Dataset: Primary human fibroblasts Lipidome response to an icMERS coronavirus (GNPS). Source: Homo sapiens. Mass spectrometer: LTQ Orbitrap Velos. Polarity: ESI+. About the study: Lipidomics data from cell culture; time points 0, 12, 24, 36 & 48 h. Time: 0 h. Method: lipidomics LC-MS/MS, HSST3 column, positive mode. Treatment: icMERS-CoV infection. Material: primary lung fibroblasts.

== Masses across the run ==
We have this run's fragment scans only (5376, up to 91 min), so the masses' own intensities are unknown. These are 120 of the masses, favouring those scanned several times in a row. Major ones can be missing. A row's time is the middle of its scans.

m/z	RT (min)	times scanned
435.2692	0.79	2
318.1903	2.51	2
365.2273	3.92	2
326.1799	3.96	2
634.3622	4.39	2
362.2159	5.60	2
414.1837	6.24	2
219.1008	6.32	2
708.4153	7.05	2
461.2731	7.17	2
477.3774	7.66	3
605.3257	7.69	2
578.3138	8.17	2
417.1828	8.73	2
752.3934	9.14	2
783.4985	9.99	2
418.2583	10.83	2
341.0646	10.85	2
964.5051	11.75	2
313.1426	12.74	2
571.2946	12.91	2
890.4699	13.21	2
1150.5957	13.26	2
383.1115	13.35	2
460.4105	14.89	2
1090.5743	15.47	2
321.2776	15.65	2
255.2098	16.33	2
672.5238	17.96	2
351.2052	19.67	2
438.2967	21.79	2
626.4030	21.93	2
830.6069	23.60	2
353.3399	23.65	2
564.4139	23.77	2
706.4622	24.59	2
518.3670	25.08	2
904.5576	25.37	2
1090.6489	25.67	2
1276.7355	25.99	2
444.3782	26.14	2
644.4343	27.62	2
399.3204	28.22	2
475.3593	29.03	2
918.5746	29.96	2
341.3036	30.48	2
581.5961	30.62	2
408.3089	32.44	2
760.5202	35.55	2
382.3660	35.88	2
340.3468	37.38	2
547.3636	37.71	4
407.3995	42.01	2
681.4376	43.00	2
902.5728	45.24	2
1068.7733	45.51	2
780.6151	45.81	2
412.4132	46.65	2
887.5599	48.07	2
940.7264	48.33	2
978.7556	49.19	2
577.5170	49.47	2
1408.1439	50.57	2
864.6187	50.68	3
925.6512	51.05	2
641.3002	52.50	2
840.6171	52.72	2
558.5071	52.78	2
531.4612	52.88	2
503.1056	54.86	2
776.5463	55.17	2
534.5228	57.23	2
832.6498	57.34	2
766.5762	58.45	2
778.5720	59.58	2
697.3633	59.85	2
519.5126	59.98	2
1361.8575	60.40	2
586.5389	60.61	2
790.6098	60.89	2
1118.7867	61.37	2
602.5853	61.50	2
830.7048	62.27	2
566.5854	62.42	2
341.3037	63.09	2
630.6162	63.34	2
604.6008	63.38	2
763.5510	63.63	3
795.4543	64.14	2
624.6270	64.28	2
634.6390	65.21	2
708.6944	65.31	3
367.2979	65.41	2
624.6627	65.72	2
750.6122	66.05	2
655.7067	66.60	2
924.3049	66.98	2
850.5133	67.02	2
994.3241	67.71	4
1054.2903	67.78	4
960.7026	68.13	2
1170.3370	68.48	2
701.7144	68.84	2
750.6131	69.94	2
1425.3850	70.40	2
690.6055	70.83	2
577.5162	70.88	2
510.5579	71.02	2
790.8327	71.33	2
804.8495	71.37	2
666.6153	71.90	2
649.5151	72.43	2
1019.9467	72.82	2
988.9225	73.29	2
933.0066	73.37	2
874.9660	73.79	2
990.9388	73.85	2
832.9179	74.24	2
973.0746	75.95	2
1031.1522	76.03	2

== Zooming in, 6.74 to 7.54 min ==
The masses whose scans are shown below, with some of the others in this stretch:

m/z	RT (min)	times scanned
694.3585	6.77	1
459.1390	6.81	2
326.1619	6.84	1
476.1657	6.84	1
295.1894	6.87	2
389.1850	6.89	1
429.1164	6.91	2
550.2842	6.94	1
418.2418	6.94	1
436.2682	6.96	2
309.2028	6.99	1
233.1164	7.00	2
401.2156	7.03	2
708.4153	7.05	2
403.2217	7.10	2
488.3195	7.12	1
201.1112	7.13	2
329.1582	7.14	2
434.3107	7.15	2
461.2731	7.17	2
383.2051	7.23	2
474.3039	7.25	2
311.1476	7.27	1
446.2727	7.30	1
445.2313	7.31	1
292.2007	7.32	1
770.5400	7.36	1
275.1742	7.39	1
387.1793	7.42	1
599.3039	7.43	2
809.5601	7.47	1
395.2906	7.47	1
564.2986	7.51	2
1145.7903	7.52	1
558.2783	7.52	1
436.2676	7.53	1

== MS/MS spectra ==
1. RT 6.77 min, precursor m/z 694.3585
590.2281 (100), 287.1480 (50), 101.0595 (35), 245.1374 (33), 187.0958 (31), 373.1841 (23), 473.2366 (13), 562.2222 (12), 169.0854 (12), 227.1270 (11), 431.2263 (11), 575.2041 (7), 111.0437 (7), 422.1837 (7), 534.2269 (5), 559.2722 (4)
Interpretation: By mass alone: 111.0437 C6H7O2+, 101.0595 C5H9O2+. No confident formula. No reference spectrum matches.

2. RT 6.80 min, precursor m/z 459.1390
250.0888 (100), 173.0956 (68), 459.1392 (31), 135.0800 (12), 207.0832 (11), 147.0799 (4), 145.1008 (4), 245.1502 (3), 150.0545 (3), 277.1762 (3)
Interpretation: Candidate ion formulas, none certain: C23H27N2O4S2+, score 0.51. If right, neutral C23H26N2O4S2, [M+H]+. Under C23H27N2O4S2+: fragments: 250.0888 C13H16NO2S+, 207.0832 C12H15OS+, 173.0956 C12H13O+, 147.0799 C10H11O+, 135.0800 C9H11O+. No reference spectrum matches.

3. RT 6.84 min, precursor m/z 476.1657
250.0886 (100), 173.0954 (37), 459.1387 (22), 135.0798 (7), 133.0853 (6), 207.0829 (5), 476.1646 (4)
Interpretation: Neutral losses: NH3 to 459.1387. Candidate ion formulas, none certain: C23H30N3O4S2+, score 0.52; C25H27NNaO7+, score 0.32; C17H31N3NaO9S+, score 0.08. Under C23H30N3O4S2+: assigned product ions: 459.1387 C23H27N2O4S2+, 250.0886 C13H16NO2S+, 207.0829 C12H15OS+, 173.0954 C12H13O+, 135.0798 C9H11O+. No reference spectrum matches.

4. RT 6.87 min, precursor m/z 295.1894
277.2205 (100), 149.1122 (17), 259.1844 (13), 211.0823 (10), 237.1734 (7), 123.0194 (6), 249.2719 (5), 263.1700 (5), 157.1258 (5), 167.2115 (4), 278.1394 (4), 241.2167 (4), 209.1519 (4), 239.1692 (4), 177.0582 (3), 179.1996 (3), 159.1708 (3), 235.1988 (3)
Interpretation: Composition C17H27O4+; not identified further. This scan alone may not settle the call. Some main peaks are unassigned, so the spectrum may be mixed.

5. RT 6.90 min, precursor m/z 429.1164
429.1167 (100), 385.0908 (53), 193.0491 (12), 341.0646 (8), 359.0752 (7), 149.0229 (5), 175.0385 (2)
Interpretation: Composition C22H21O9+; not identified further. Estimated probability 0.99.
Annotated peaks:
  429.1167 precursor
  385.0908 C20H17O8+
  359.0752 C18H15O8+
  341.0646 C18H13O7+
  193.0491 C10H9O4+
  175.0385 C10H7O3+
  149.0229 C8H5O3+

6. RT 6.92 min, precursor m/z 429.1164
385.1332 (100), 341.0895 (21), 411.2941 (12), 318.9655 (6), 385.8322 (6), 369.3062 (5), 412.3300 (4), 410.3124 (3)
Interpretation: Composition C22H21O9+; not identified further. This scan alone may not settle the call. Some main peaks are unassigned, so the spectrum may be mixed.

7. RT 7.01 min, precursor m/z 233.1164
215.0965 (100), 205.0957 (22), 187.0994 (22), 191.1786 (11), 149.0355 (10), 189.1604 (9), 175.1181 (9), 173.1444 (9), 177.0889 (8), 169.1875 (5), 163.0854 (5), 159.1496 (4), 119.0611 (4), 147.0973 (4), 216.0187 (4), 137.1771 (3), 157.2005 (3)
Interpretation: Composition C14H17O3+; not identified further. This scan alone may not settle the call. Some main peaks are unassigned, so the spectrum may be mixed.

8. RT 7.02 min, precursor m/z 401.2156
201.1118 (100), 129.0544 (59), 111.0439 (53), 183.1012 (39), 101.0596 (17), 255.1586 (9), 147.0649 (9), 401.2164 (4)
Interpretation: Composition C20H33O8+; not identified further. Estimated probability 1.00.
Annotated peaks:
  401.2164 precursor
  255.1586 C14H23O4+
  201.1118 C10H17O4+
  183.1012 C10H15O3+
  147.0649 C6H11O4+
  129.0544 C6H9O3+
  111.0439 C6H7O2+
  101.0596 C5H9O2+

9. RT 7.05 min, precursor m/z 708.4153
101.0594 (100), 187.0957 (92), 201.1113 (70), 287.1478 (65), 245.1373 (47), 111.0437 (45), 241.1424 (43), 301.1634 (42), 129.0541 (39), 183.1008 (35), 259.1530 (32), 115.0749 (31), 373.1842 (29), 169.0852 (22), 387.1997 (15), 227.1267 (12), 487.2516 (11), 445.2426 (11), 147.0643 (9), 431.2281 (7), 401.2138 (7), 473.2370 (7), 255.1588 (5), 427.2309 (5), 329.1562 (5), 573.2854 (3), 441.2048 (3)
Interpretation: By mass alone: 129.0541 C6H9O3+, 115.0749 C6H11O2+, 111.0437 C6H7O2+, 101.0594 C5H9O2+. Candidate ion formulas, none certain: C34H62NO14+, score 0.23. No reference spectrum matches.

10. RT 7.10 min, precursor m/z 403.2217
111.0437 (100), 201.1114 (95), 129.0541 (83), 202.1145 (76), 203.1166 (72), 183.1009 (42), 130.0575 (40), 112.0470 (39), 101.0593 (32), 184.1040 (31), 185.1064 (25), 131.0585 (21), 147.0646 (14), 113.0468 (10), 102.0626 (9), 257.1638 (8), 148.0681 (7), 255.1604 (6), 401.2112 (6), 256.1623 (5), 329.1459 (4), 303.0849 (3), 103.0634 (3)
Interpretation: Ion formula probably C20H33O8+. The selected precursor is its M+2 isotope peak. Estimated probability 0.72.

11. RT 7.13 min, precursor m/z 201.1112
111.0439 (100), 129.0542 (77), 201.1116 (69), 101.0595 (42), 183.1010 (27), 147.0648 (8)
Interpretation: Composition C10H17O4+; not identified further. Estimated probability 1.00.
Annotated peaks:
  201.1116 precursor
  183.1010 C10H15O3+
  147.0648 C6H11O4+
  129.0542 C6H9O3+
  111.0439 C6H7O2+
  101.0595 C5H9O2+

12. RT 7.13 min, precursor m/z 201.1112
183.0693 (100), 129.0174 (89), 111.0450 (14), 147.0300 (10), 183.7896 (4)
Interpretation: Composition C10H17O4+; not identified further. This scan alone may not settle the call. Some main peaks are unassigned, so the spectrum may be mixed.

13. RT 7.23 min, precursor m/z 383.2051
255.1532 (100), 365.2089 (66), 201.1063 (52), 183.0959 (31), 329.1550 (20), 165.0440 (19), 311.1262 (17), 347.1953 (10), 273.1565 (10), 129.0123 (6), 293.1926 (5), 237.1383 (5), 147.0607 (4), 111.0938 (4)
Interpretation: Composition C20H31O7+; not identified further. This ion alone may not settle the call. Some main peaks are unassigned, so the spectrum may be mixed.

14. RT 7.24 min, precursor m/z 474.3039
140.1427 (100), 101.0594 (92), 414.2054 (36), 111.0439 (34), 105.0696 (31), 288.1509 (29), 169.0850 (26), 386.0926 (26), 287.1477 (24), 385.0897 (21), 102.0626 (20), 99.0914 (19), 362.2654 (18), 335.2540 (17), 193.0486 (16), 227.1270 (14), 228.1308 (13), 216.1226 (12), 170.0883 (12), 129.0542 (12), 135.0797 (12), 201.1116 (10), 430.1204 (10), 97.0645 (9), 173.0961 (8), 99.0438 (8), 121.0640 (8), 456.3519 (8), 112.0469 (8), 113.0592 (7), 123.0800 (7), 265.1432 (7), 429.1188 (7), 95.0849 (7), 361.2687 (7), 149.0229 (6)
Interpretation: By mass alone: 140.1427 C9H18N+, 129.0542 C6H9O3+, 123.0800 C8H11O+, 113.0592 C6H9O2+, 111.0439 C6H7O2+, 105.0696 C8H9+, 101.0594 C5H9O2+, 99.0914 C5H11N2+, 99.0438 C5H7O2+, 97.0645 C6H9O+, 95.0849 C7H11+. No confident formula. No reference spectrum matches.

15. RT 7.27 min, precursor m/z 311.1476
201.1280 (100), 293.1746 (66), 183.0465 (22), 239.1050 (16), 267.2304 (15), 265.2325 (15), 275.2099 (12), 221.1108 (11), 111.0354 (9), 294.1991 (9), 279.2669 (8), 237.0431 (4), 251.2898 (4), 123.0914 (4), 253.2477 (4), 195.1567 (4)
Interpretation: Ion formula probably C16H23O6+.

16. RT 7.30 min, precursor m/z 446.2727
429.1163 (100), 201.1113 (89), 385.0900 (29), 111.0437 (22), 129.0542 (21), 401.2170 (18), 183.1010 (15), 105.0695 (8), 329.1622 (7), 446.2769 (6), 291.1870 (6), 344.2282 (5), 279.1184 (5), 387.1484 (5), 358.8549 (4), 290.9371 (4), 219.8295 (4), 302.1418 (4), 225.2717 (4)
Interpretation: C22H40NO8+; most likely C22H36O8 as [M+NH4]+. No structure assigned. Estimated probability 0.78.
Annotated peaks:
  446.2769 precursor
  401.2170 C20H33O8+
  201.1113 C10H17O4+
  183.1010 C10H15O3+
  129.0542 C6H9O3+
  111.0437 C6H7O2+
  105.0695 C8H9+
Structure candidates for C22H36O8 [M+NH4]+, most likely first:
  CC1(C)COC(=O)CCCCC(=O)OCC(C)(C)COC(=O)CCCCC(=O)OC1: 9%
  O=C1CCCCCCC(=O)OCCCCOC(=O)CCCCC(=O)OCCCCO1 (in silico): 8%
  other: 83%

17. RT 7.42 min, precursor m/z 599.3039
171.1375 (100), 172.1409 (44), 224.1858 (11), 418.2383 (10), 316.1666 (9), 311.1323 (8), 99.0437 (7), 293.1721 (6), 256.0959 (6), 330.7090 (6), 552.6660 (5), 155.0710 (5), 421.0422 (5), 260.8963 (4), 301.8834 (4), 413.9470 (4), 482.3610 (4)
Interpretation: By mass alone: 171.1375 C10H19O2+, 99.0437 C5H7O2+. No confident formula. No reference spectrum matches.

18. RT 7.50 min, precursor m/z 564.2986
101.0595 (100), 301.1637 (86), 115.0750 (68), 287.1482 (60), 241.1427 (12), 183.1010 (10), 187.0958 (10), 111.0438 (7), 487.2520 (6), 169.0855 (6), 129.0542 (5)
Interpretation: C26H46NO12+; most likely C26H42O12 as [M+NH4]+. No structure assigned. Estimated probability 0.95. Likely class: Carboxylic acids and derivatives.
Annotated peaks:
  487.2520 C24H39O10+
  301.1637 C15H25O6+
  287.1482 C14H23O6+
  241.1427 C13H21O4+
  187.0958 C9H15O4+
  183.1010 C10H15O3+
  169.0855 C9H13O3+
  129.0542 C6H9O3+
  115.0750 C6H11O2+
  111.0438 C6H7O2+
  101.0595 C5H9O2+

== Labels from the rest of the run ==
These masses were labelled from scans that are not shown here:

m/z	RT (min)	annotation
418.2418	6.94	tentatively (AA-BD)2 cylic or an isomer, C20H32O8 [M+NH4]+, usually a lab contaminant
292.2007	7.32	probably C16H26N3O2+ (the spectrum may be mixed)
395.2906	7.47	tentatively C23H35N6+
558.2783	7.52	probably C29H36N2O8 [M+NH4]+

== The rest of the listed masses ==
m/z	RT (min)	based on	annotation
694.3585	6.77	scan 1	unassigned
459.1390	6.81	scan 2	unassigned
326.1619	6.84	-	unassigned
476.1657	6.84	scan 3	unassigned
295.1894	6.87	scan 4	probably C17H27O4+ (the spectrum may be mixed)
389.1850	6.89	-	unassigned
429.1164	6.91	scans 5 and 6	C22H21O9+
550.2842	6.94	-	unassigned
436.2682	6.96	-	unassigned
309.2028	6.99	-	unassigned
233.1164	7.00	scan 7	probably C14H17O3+ (the spectrum may be mixed)
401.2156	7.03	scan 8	C20H33O8+
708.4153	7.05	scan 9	unassigned
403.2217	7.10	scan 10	perhaps an isotope peak of C20H33O8+
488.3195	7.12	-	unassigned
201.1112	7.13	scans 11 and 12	C10H17O4+
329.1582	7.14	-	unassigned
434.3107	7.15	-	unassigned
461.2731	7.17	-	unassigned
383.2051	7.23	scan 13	probably C20H31O7+ (the spectrum may be mixed)
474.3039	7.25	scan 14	unassigned
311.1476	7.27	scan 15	tentatively C16H23O6+
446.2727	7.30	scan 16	probably C22H36O8 [M+NH4]+
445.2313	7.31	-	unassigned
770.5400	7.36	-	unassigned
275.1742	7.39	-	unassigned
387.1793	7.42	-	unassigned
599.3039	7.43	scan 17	unassigned
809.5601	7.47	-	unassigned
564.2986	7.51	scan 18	probably C26H42O12 [M+NH4]+
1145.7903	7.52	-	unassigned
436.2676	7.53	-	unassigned